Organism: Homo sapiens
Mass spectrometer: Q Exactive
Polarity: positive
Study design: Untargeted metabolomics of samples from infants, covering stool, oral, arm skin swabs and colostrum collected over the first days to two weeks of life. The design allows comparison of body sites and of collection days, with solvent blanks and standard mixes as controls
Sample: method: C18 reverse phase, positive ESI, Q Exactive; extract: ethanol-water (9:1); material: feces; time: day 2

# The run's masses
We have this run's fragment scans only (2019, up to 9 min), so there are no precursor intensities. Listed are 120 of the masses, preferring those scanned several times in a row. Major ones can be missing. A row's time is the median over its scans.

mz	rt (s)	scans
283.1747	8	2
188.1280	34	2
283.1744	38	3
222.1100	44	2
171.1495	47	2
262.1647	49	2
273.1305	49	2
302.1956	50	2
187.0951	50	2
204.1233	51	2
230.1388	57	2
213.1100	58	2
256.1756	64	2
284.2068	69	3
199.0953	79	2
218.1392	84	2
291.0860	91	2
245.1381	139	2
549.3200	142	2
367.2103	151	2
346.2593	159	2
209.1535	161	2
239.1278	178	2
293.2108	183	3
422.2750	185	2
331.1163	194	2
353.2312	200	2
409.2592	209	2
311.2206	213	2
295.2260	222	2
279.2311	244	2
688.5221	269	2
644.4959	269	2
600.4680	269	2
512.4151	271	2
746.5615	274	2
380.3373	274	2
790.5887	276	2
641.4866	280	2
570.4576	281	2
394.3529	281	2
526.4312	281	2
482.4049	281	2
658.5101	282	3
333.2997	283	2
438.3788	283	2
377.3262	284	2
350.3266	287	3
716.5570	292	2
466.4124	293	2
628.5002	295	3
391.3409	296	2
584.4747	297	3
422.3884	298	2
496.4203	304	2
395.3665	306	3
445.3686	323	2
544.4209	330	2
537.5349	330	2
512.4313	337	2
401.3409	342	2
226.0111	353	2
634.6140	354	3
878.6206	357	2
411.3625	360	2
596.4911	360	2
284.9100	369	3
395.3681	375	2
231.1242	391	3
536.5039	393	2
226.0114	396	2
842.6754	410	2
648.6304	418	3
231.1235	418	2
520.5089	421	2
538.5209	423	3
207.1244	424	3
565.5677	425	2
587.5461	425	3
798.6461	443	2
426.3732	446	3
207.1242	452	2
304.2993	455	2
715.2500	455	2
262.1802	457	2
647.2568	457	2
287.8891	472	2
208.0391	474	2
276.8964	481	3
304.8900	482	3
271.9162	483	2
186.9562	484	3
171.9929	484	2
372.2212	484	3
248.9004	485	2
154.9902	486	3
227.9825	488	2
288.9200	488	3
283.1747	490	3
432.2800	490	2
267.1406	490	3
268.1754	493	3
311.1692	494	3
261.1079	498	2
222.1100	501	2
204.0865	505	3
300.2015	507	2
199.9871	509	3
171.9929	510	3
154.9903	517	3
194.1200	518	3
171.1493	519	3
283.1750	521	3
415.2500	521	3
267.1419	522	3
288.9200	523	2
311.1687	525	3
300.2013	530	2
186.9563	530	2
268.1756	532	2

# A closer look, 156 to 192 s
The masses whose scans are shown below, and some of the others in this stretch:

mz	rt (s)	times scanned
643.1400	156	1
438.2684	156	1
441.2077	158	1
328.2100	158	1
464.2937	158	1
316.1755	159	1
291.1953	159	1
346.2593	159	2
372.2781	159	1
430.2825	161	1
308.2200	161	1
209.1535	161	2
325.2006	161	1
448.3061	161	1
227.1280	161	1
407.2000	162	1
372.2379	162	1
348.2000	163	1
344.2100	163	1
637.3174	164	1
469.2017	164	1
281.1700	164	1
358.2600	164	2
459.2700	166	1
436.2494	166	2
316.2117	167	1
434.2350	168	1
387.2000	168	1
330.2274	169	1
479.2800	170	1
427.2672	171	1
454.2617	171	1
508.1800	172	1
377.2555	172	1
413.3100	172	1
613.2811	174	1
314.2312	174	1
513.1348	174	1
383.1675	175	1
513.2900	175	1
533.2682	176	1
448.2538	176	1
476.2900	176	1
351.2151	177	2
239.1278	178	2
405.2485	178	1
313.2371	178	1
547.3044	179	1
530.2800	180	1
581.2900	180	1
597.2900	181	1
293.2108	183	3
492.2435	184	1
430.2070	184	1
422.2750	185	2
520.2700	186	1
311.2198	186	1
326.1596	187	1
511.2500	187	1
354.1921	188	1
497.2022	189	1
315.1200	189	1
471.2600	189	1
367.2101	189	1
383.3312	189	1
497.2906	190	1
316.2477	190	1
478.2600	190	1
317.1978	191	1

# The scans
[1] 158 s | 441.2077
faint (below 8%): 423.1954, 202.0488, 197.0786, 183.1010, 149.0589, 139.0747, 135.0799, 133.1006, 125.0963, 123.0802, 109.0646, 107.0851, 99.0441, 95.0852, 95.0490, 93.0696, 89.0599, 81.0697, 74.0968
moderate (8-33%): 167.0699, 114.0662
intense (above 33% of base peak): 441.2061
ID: Composition C24H34NaO4S+; not identified further. This ion alone may not settle the call. Estimated probability 0.94.
Peak formulas, by exact mass:
  81.0697: C6H9+
  93.0696: C7H9+
  95.0490: C6H7O+
  95.0852: C7H11+
  99.0441: C5H7O2+
  107.0851: C8H11+
  109.0646: C7H9O+
  123.0802: C8H11O+
  125.0963: C8H13O+
  133.1006: C10H13+
  135.0799: C9H11O+
  139.0747: C8H11O2+
  149.0589: C9H9O2+
  167.0699: C9H11O3+
  183.1010: C10H15O3+
  197.0786: C8H14NaO4+
  423.1954: C24H32NaO3S+
  441.2061: C24H34NaO4S+ (precursor)

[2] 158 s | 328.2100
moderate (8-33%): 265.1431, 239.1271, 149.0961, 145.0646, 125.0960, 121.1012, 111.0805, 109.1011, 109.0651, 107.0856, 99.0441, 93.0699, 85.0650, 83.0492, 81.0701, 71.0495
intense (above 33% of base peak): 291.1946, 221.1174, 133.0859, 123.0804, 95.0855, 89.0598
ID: Best ion formula, uncertain: C17H30NO5+. A better scan would help confirm this. Estimated probability 0.77.
Peak formulas, by exact mass:
  71.0495: C4H7O+
  81.0701: C6H9+
  83.0492: C5H7O+
  85.0650: C5H9O+
  93.0699: C7H9+
  95.0855: C7H11+
  99.0441: C5H7O2+
  107.0856: C8H11+
  109.0651: C7H9O+
  109.1011: C8H13+
  111.0805: C7H11O+
  121.1012: C9H13+
  123.0804: C8H11O+
  125.0960: C8H13O+
  145.0646: C10H9O+
  149.0961: C10H13O+
  239.1271: C13H19O4+
  265.1431: C15H21O4+

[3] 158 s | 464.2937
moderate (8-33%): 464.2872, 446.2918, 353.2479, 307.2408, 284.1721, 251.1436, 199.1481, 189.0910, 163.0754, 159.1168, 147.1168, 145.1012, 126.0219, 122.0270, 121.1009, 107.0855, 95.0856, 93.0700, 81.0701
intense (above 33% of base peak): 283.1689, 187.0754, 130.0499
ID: Small ions: 159.1168 C12H15+, 147.1168 C11H15+, 145.1012 C11H13+, 130.0499 C5H8NO3+, 121.1009 C9H13+, 107.0855 C8H11+, 95.0856 C7H11+, 93.0700 C7H9+, 81.0701 C6H9+. Formula candidates: C25H42N3O3S+, score 0.11.

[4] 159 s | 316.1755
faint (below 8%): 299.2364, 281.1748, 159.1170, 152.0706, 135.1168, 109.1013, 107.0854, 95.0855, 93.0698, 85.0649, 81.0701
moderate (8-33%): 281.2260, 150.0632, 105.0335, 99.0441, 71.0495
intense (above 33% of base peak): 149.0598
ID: [M+NH4]+ of C15H22O6, probably 2-[2-[2-(2-hydroxyethoxy)ethoxy]ethoxy]ethyl benzoate, O=C(OCCOCCOCCOCCO)c1ccccc1. Estimated probability 0.72.
Peak formulas, by exact mass:
  71.0495: C4H7O+
  81.0701: C6H9+
  99.0441: C5H7O2+
  105.0335: C7H5O+ benzoyl
  149.0598: C9H9O2+ (piece *CCOC(=O)c1ccccc1)
Candidates for C15H22O6 [M+NH4]+, with the chance of each:
  2-[2-[2-(2-hydroxyethoxy)ethoxy]ethoxy]ethyl benzoate, O=C(OCCOCCOCCOCCO)c1ccccc1: 0.72
  not listed: 0.28

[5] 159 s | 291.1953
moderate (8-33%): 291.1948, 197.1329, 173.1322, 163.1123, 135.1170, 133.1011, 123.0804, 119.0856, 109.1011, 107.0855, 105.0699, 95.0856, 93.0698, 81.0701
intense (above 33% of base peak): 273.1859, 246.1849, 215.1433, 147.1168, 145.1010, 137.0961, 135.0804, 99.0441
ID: Ion C18H27O3+, likely [M+H]+ of C18H26O3; structure open. Estimated probability 0.80.
Peak formulas, by exact mass:
  81.0701: C6H9+
  93.0698: C7H9+
  95.0856: C7H11+
  99.0441: C5H7O2+
  105.0699: C8H9+
  107.0855: C8H11+
  109.1011: C8H13+
  119.0856: C9H11+
  123.0804: C8H11O+
  133.1011: C10H13+
  135.0804: C9H11O+
  135.1170: C10H15+
  137.0961: C9H13O+
  145.1010: C11H13+
  147.1168: C11H15+
  163.1123: C11H15O+
  173.1322: C13H17+
  197.1329: C15H17+
  215.1433: C15H19O+
  273.1859: C18H25O2+
  291.1948: C18H27O3+ (precursor)

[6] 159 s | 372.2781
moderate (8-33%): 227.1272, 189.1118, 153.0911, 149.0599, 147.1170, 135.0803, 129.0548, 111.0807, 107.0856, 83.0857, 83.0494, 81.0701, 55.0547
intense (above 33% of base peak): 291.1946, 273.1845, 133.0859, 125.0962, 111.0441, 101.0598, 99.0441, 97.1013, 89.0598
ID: Small ions: 147.1170 C11H15+, 111.0807 C7H11O+, 107.0856 C8H11+, 97.1013 C7H13+, 89.0598 C4H9O2+, 83.0857 C6H11+, 81.0701 C6H9+, 55.0547 C4H7+. Often a marker: 89.0598 (polyethylene glycol unit); isomers are possible.

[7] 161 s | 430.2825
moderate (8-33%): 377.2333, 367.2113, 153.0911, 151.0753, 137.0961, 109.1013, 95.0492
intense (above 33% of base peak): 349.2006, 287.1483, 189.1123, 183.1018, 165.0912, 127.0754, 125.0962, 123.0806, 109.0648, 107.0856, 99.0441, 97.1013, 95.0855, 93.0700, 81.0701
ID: Ion C22H40NO7+, likely [M+NH4]+ of C22H36O7; structure open. Estimated probability 0.89.
Peak formulas, by exact mass:
  81.0701: C6H9+
  93.0700: C7H9+
  95.0492: C6H7O+
  95.0855: C7H11+
  97.1013: C7H13+
  99.0441: C5H7O2+
  107.0856: C8H11+
  109.0648: C7H9O+
  109.1013: C8H13+
  123.0806: C8H11O+
  125.0962: C8H13O+
  127.0754: C7H11O2+
  137.0961: C9H13O+
  151.0753: C9H11O2+
  153.0911: C9H13O2+
  165.0912: C10H13O2+
  183.1018: C10H15O3+
  189.1123: C9H17O4+
  287.1483: C14H23O6+
  349.2006: C20H29O5+
  367.2113: C20H31O6+
  377.2333: C22H33O5+

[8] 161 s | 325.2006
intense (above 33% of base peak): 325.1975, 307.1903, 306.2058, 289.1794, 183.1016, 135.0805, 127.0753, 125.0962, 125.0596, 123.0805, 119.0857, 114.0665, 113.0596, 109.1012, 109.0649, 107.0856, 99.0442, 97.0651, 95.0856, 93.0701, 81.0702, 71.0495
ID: Composition C18H29O5+; not identified further. A better scan would help confirm this. Estimated probability 0.91.
Peak formulas, by exact mass:
  71.0495: C4H7O+
  81.0702: C6H9+
  93.0701: C7H9+
  95.0856: C7H11+
  97.0651: C6H9O+
  99.0442: C5H7O2+
  107.0856: C8H11+
  109.0649: C7H9O+
  109.1012: C8H13+
  113.0596: C6H9O2+
  119.0857: C9H11+
  123.0805: C8H11O+
  125.0596: C7H9O2+
  125.0962: C8H13O+
  127.0753: C7H11O2+
  135.0805: C9H11O+
  183.1016: C10H15O3+
  289.1794: C18H25O3+
  307.1903: C18H27O4+
  325.1975: C18H29O5+ (precursor)

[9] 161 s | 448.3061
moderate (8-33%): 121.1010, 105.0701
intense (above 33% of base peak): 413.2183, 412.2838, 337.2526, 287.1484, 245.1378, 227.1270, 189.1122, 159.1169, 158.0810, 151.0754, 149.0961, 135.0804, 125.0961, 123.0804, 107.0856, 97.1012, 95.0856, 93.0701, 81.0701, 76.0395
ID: Composition C26H42NO5+; not identified further. Estimated probability 0.95. Class: Steroids and steroid derivatives. A better scan would help confirm this.
Peak formulas, by exact mass:
  76.0395: C2H6NO2+
  81.0701: C6H9+
  93.0701: C7H9+
  95.0856: C7H11+
  97.1012: C7H13+
  105.0701: C8H9+
  107.0856: C8H11+
  121.1010: C9H13+
  123.0804: C8H11O+
  125.0961: C8H13O+
  135.0804: C9H11O+
  149.0961: C10H13O+
  151.0754: C9H11O2+
  158.0810: C7H12NO3+
  159.1169: C12H15+
  189.1122: C9H17O4+
  227.1270: C12H19O4+
  245.1378: C12H21O5+
  337.2526: C24H33O+
  412.2838: C26H38NO3+

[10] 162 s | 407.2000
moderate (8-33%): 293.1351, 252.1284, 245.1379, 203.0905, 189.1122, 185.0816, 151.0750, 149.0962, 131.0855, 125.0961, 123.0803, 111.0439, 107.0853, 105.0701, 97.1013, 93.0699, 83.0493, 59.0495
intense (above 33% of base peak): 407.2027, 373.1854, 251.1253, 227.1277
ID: Small ions: 131.0855 C10H11+, 107.0853 C8H11+, 105.0701 C8H9+, 97.1013 C7H13+, 93.0699 C7H9+, 59.0495 C3H7O+.

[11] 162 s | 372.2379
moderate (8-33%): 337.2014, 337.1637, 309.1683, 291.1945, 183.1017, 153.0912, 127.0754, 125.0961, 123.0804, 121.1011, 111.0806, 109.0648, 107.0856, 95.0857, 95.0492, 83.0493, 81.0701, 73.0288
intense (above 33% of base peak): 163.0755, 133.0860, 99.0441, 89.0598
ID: Best ion formula, uncertain: C19H34NO6+. Estimated probability 0.85.
Peak formulas, by exact mass:
  73.0288: C3H5O2+
  81.0701: C6H9+
  83.0493: C5H7O+
  89.0598: C4H9O2+
  95.0492: C6H7O+
  95.0857: C7H11+
  99.0441: C5H7O2+
  107.0856: C8H11+
  109.0648: C7H9O+
  111.0806: C7H11O+
  121.1011: C9H13+
  123.0804: C8H11O+
  125.0961: C8H13O+
  127.0754: C7H11O2+
  133.0860: C6H13O3+
  153.0912: C9H13O2+
  163.0755: C10H11O2+
  183.1017: C10H15O3+
  291.1945: C18H27O3+
  309.1683: C17H25O5+
  337.2014: C19H29O5+

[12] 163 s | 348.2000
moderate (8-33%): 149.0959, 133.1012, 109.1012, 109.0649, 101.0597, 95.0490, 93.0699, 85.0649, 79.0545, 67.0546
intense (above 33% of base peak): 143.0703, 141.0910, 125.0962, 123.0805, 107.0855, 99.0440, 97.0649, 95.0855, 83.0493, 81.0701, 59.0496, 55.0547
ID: Best ion formula, uncertain: C16H30NO7+. Estimated probability 0.59.
Peak formulas, by exact mass:
  55.0547: C4H7+
  59.0496: C3H7O+
  67.0546: C5H7+
  79.0545: C6H7+
  81.0701: C6H9+
  83.0493: C5H7O+
  85.0649: C5H9O+
  93.0699: C7H9+
  95.0490: C6H7O+
  95.0855: C7H11+
  97.0649: C6H9O+
  99.0440: C5H7O2+
  101.0597: C5H9O2+
  107.0855: C8H11+
  109.0649: C7H9O+
  109.1012: C8H13+
  123.0805: C8H11O+
  125.0962: C8H13O+
  133.1012: C10H13+
  141.0910: C8H13O2+
  143.0703: C7H11O3+
  149.0959: C10H13O+

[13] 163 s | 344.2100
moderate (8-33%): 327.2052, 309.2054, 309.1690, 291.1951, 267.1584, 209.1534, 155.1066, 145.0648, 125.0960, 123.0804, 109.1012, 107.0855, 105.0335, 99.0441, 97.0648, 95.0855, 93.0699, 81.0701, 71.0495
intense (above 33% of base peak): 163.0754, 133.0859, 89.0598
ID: Small ions: 109.1012 C8H13+, 107.0855 C8H11+, 95.0855 C7H11+, 93.0699 C7H9+, 89.0598 C4H9O2+, 81.0701 C6H9+, 71.0495 C4H7O+. Often a marker: 89.0598 (polyethylene glycol unit); isomers are possible.

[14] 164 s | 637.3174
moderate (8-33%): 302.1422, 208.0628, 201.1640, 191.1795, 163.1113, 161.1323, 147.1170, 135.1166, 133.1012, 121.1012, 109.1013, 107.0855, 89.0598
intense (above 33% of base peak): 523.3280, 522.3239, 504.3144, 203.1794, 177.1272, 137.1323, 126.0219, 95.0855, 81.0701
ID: Best ion formula, uncertain: C29H53N2O9S2+. Estimated probability 0.54.
Peak formulas, by exact mass:
  81.0701: C6H9+
  89.0598: C4H9O2+
  95.0855: C7H11+
  107.0855: C8H11+
  109.1013: C8H13+
  121.1012: C9H13+
  126.0219: C2H8NO3S+
  133.1012: C10H13+
  135.1166: C10H15+
  137.1323: C10H17+
  147.1170: C11H15+
  161.1323: C12H17+
  163.1113: C11H15O+
  177.1272: C12H17O+
  191.1795: C14H23+
  201.1640: C15H21+
  203.1794: C15H23+
  302.1422: C14H24NO4S+
  504.3144: C25H46NO9+

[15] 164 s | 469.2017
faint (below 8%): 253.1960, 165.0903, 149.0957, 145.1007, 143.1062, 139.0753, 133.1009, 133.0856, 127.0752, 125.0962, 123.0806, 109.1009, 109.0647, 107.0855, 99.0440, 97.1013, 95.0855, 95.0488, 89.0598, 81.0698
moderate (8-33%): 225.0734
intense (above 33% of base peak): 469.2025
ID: Best ion formula, uncertain: C21H34NaO10+. A better scan would help confirm this. Estimated probability 0.57.
Peak formulas, by exact mass:
  81.0698: C6H9+
  89.0598: C4H9O2+
  95.0488: C6H7O+
  95.0855: C7H11+
  97.1013: C7H13+
  99.0440: C5H7O2+
  107.0855: C8H11+
  109.0647: C7H9O+
  109.1009: C8H13+
  123.0806: C8H11O+
  125.0962: C8H13O+
  127.0752: C7H11O2+
  133.0856: C6H13O3+
  133.1009: C10H13+
  139.0753: C8H11O2+
  143.1062: C8H15O2+
  145.1007: C11H13+
  149.0957: C10H13O+
  165.0903: C10H13O2+
  225.0734: C9H14NaO5+
  253.1960: C19H25+
  469.2025: C21H34NaO10+ (precursor)

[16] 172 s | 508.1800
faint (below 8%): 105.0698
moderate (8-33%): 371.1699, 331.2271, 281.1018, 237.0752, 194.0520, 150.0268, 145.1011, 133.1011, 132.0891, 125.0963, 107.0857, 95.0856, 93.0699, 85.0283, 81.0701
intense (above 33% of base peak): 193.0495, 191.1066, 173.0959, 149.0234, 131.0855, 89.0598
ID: Best ion formula, uncertain: C24H30NO11+. Estimated probability 0.56.
Peak formulas, by exact mass:
  81.0701: C6H9+
  85.0283: C4H5O2+
  89.0598: C4H9O2+
  93.0699: C7H9+
  95.0856: C7H11+
  105.0698: C8H9+
  107.0857: C8H11+
  125.0963: C8H13O+
  131.0855: C10H11+
  133.1011: C10H13+
  145.1011: C11H13+
  149.0234: C8H5O3+
  173.0959: C12H13O+
  191.1066: C12H15O2+
  193.0495: C10H9O4+
  237.0752: C12H13O5+
  281.1018: C14H17O6+
  371.1699: C18H27O8+
Candidates for C24H26O11 [M+NH4]+, with the chance of each:
  O=C(O)c1ccccc1C(=O)OCCOCCOCCOCCOC(=O)c1ccccc1C(=O)O: 0.05
  O=C(O)c1ccccc1C(=O)OCCOCCOC(=O)c1ccccc1C(=O)OCCOCCO (in silico): 0.05
  O=C(OCCO)c1ccc(C(=O)OCCOC(=O)c2ccc(C(=O)OCCOCCO)cc2)cc1: 0.04
  not listed: 0.86

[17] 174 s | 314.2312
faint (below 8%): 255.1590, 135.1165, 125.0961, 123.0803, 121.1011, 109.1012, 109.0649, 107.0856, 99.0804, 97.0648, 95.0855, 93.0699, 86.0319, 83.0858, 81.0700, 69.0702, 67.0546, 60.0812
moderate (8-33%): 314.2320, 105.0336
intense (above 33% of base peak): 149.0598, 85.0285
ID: Level 3: CAR 10:1 | C17H31NO4 | [M+H]+. Double-bond position and branching are not determined.
Peak formulas, by exact mass:
  60.0812: C3H10N+
  81.0700: C6H9+
  85.0285: C4H5O2+
  95.0855: C7H11+
  105.0336: C7H5O+
  125.0961: C8H13O+
  149.0598: C9H9O2+
  255.1590: C14H23O4+
  314.2320: C17H32NO4+ (precursor)

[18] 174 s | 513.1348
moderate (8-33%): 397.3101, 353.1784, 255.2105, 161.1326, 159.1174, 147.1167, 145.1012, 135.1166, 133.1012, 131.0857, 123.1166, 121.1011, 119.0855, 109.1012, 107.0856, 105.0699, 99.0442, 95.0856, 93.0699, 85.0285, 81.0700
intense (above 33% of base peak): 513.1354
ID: Small ions: 161.1326 C12H17+, 159.1174 C12H15+, 147.1167 C11H15+, 145.1012 C11H13+, 135.1166 C10H15+, 133.1012 C10H13+, 131.0857 C10H11+, 123.1166 C9H15+, 121.1011 C9H13+, 119.0855 C9H11+, 109.1012 C8H13+, 107.0856 C8H11+, 105.0699 C8H9+, 95.0856 C7H11+, 93.0699 C7H9+, 85.0285 C4H5O2+, 81.0700 C6H9+.

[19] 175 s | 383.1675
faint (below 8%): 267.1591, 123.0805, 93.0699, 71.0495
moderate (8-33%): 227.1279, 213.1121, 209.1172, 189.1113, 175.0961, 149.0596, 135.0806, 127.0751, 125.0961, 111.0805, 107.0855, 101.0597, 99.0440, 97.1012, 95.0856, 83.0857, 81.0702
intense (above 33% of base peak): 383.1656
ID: Small ions: 107.0855 C8H11+, 97.1012 C7H13+, 95.0856 C7H11+, 93.0699 C7H9+, 83.0857 C6H11+, 81.0702 C6H9+, 71.0495 C4H7O+. Formula candidates: C19H27O8+, score 0.23.

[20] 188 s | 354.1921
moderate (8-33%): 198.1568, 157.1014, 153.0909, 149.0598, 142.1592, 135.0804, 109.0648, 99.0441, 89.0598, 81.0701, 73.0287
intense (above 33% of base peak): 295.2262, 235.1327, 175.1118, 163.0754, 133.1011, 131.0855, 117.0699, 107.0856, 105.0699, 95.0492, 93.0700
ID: Composition C18H28NO6+; not identified further. A better scan would help confirm this. Estimated probability 0.90.
Peak formulas, by exact mass:
  73.0287: C3H5O2+
  81.0701: C6H9+
  89.0598: C4H9O2+
  93.0700: C7H9+
  95.0492: C6H7O+
  99.0441: C5H7O2+
  105.0699: C8H9+
  107.0856: C8H11+
  109.0648: C7H9O+
  117.0699: C9H9+
  131.0855: C10H11+
  133.1011: C10H13+
  135.0804: C9H11O+
  149.0598: C9H9O2+
  153.0909: C9H13O2+
  157.1014: C12H13+
  163.0754: C10H11O2+
  175.1118: C12H15O+
  235.1327: C14H19O3+

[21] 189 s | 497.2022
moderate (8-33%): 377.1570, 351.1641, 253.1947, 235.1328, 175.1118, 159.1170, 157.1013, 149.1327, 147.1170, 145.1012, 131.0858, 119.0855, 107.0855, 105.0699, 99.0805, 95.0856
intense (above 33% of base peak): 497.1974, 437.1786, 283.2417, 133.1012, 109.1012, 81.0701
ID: Ion C22H34NaO11+, likely [M+Na]+ of C22H34O11; structure open. This ion alone may not settle the call. Estimated probability 0.79.
Peak formulas, by exact mass:
  81.0701: C6H9+
  95.0856: C7H11+
  99.0805: C6H11O+
  105.0699: C8H9+
  107.0855: C8H11+
  109.1012: C8H13+
  119.0855: C9H11+
  131.0858: C10H11+
  133.1012: C10H13+
  145.1012: C11H13+
  147.1170: C11H15+
  149.1327: C11H17+
  157.1013: C12H13+
  159.1170: C12H15+
  175.1118: C12H15O+
  235.1328: C14H19O3+
  253.1947: C19H25+
  377.1570: C18H26NaO7+
  437.1786: C20H30NaO9+
  497.1974: C22H34NaO11+ (precursor)

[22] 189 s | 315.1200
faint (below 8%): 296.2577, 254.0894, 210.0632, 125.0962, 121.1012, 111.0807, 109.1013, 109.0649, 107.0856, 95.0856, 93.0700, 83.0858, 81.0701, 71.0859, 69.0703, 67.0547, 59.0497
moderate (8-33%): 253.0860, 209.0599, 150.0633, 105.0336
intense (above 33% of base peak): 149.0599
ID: [M+H]+ of C18H18O5; a weak lead is Diethylene glycol dibenzoate, O=C(OCCOCCOC(=O)c1ccccc1)c1ccccc1 or something close to it. Estimated probability 0.53.
Peak formulas, by exact mass:
  59.0497: C3H7O+
  67.0547: C5H7+
  81.0701: C6H9+
  93.0700: C7H9+
  95.0856: C7H11+
  105.0336: C7H5O+
  109.1013: C8H13+
  125.0962: C8H13O+
  149.0599: C9H9O2+
  209.0599: C14H9O2+
  253.0860: C16H13O3+

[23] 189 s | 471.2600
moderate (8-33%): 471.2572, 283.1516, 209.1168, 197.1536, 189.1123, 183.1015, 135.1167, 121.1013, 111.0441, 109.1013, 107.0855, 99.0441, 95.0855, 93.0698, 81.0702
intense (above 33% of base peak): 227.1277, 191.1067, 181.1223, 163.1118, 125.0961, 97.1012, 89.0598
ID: Best ion formula, uncertain: C24H39O9+. Estimated probability 0.88.
Peak formulas, by exact mass:
  81.0702: C6H9+
  89.0598: C4H9O2+
  93.0698: C7H9+
  95.0855: C7H11+
  97.1012: C7H13+
  99.0441: C5H7O2+
  107.0855: C8H11+
  109.1013: C8H13+
  111.0441: C6H7O2+
  121.1013: C9H13+
  125.0961: C8H13O+
  135.1167: C10H15+
  163.1118: C11H15O+
  181.1223: C11H17O2+
  183.1015: C10H15O3+
  189.1123: C9H17O4+
  191.1067: C12H15O2+
  197.1536: C12H21O2+
  209.1168: C12H17O3+
  227.1277: C12H19O4+
  471.2572: C24H39O9+ (precursor)

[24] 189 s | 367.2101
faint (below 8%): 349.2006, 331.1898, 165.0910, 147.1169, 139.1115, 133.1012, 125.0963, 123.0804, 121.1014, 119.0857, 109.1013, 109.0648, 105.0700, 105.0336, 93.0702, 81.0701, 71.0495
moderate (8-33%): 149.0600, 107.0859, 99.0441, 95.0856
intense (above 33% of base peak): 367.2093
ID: Ion C20H31O6+, likely [M+H]+ of C20H30O6; structure open. Estimated probability 0.79.
Peak formulas, by exact mass:
  71.0495: C4H7O+
  81.0701: C6H9+
  93.0702: C7H9+
  95.0856: C7H11+
  99.0441: C5H7O2+
  105.0336: C7H5O+
  105.0700: C8H9+
  107.0859: C8H11+
  109.0648: C7H9O+
  109.1013: C8H13+
  119.0857: C9H11+
  121.1014: C9H13+
  123.0804: C8H11O+
  125.0963: C8H13O+
  133.1012: C10H13+
  139.1115: C9H15O+
  147.1169: C11H15+
  149.0600: C9H9O2+
  165.0910: C10H13O2+
  331.1898: C20H27O4+
  349.2006: C20H29O5+
  367.2093: C20H31O6+ (precursor)

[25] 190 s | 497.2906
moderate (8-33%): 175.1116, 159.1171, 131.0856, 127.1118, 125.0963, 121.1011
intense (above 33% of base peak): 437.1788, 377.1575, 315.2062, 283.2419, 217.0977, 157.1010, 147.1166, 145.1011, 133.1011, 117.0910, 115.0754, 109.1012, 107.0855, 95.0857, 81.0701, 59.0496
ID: Small ions: 159.1171 C12H15+, 157.1010 C12H13+, 147.1166 C11H15+, 145.1011 C11H13+, 133.1011 C10H13+, 131.0856 C10H11+, 121.1011 C9H13+, 109.1012 C8H13+, 107.0855 C8H11+, 95.0857 C7H11+, 81.0701 C6H9+, 59.0496 C3H7O+. Formula candidates: C31H37N4O2+, score 0.10.

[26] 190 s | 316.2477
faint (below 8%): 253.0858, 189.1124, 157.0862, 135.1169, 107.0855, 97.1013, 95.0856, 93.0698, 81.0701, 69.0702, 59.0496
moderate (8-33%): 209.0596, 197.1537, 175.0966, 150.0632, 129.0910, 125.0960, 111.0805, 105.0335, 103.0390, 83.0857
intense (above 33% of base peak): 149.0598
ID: Ion C17H34NO4+, likely [M+NH4]+ of C17H30O4; structure open. A better scan would help confirm this. Estimated probability 0.72.
Peak formulas, by exact mass:
  59.0496: C3H7O+
  69.0702: C5H9+
  81.0701: C6H9+
  83.0857: C6H11+
  93.0698: C7H9+
  95.0856: C7H11+
  97.1013: C7H13+
  103.0390: C4H7O3+
  105.0335: C7H5O+
  107.0855: C8H11+
  111.0805: C7H11O+
  125.0960: C8H13O+
  129.0910: C7H13O2+
  135.1169: C10H15+
  149.0598: C9H9O2+
  157.0862: C8H13O3+
  175.0966: C8H15O4+
  189.1124: C9H17O4+
  197.1537: C12H21O2+

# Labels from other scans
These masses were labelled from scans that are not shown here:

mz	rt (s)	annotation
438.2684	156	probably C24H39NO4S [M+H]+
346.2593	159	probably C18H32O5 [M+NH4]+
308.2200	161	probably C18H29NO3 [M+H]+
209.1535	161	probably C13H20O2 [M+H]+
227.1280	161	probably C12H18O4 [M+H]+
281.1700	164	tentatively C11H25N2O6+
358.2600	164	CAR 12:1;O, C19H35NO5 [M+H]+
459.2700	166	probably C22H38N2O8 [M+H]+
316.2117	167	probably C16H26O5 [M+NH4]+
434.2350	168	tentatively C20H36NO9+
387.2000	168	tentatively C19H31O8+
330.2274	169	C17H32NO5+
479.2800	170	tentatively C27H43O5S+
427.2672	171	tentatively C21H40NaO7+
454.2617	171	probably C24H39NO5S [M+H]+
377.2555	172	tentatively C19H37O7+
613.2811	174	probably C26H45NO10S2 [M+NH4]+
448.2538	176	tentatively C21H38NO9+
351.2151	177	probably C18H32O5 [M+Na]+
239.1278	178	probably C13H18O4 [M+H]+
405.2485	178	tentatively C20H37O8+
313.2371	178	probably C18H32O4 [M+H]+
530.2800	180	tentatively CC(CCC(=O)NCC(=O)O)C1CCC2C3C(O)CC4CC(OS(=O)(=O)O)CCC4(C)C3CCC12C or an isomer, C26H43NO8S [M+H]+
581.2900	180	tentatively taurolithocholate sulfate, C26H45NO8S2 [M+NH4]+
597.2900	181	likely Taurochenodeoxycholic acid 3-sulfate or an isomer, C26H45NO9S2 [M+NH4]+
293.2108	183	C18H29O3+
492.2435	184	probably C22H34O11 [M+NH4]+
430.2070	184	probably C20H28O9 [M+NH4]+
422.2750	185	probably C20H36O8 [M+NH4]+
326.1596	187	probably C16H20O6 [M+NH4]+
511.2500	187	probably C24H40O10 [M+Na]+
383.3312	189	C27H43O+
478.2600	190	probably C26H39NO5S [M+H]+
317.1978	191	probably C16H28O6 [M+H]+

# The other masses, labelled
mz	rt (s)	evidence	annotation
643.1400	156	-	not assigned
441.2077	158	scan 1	probably C24H34NaO4S+
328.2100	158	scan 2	tentatively C17H30NO5+
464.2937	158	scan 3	not assigned
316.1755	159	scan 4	likely 2-[2-[2-(2-hydroxyethoxy)ethoxy]ethoxy]ethyl benzoate, C15H22O6 [M+NH4]+, usually a lab contaminant
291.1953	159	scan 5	probably C18H26O3 [M+H]+
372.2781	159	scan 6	not assigned
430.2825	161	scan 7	probably C22H36O7 [M+NH4]+
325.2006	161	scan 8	probably C18H29O5+
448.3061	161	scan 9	probably C26H42NO5+
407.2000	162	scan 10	not assigned
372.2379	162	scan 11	tentatively C19H34NO6+
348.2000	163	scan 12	tentatively C16H30NO7+
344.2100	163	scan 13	not assigned
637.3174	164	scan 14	tentatively C29H53N2O9S2+
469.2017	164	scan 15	tentatively C21H34NaO10+
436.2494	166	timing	probably [M+H-H2O]+ of the molecule that gives 454.2617 (C24H39NO5S)
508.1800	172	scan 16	tentatively C24H30NO11+
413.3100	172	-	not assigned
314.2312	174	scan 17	CAR 10:1, C17H31NO4 [M+H]+
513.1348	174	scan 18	not assigned
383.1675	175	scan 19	not assigned
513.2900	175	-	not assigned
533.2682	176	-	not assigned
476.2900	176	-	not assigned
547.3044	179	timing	probably [M+NH4]+ of the molecule that gives 530.2800 (C26H43NO8S)
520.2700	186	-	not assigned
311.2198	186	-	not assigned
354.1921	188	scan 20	probably C18H28NO6+
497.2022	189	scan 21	probably C22H34O11 [M+Na]+
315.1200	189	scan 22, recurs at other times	tentatively Diethylene glycol dibenzoate or an isomer, C18H18O5 [M+H]+, usually a lab contaminant (perhaps background, or a peak's tail)
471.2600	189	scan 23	tentatively C24H39O9+
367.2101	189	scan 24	probably C20H30O6 [M+H]+
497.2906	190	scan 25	not assigned
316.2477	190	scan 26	probably C17H30O4 [M+NH4]+

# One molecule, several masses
- At 171 s, 2 masses probably come from one molecule, C24H39NO5S: 454.2617 [M+H]+ and 436.2494 [M+H-H2O]+.
- At 180 s, 2 masses probably come from one molecule, tentatively CC(CCC(=O)NCC(=O)O)C1CCC2C3C(O)CC4CC(OS(=O)(=O)O)CCC4(C)C3CCC12C or an isomer (C26H43NO8S): 530.2800 [M+H]+ and 547.3044 [M+NH4]+.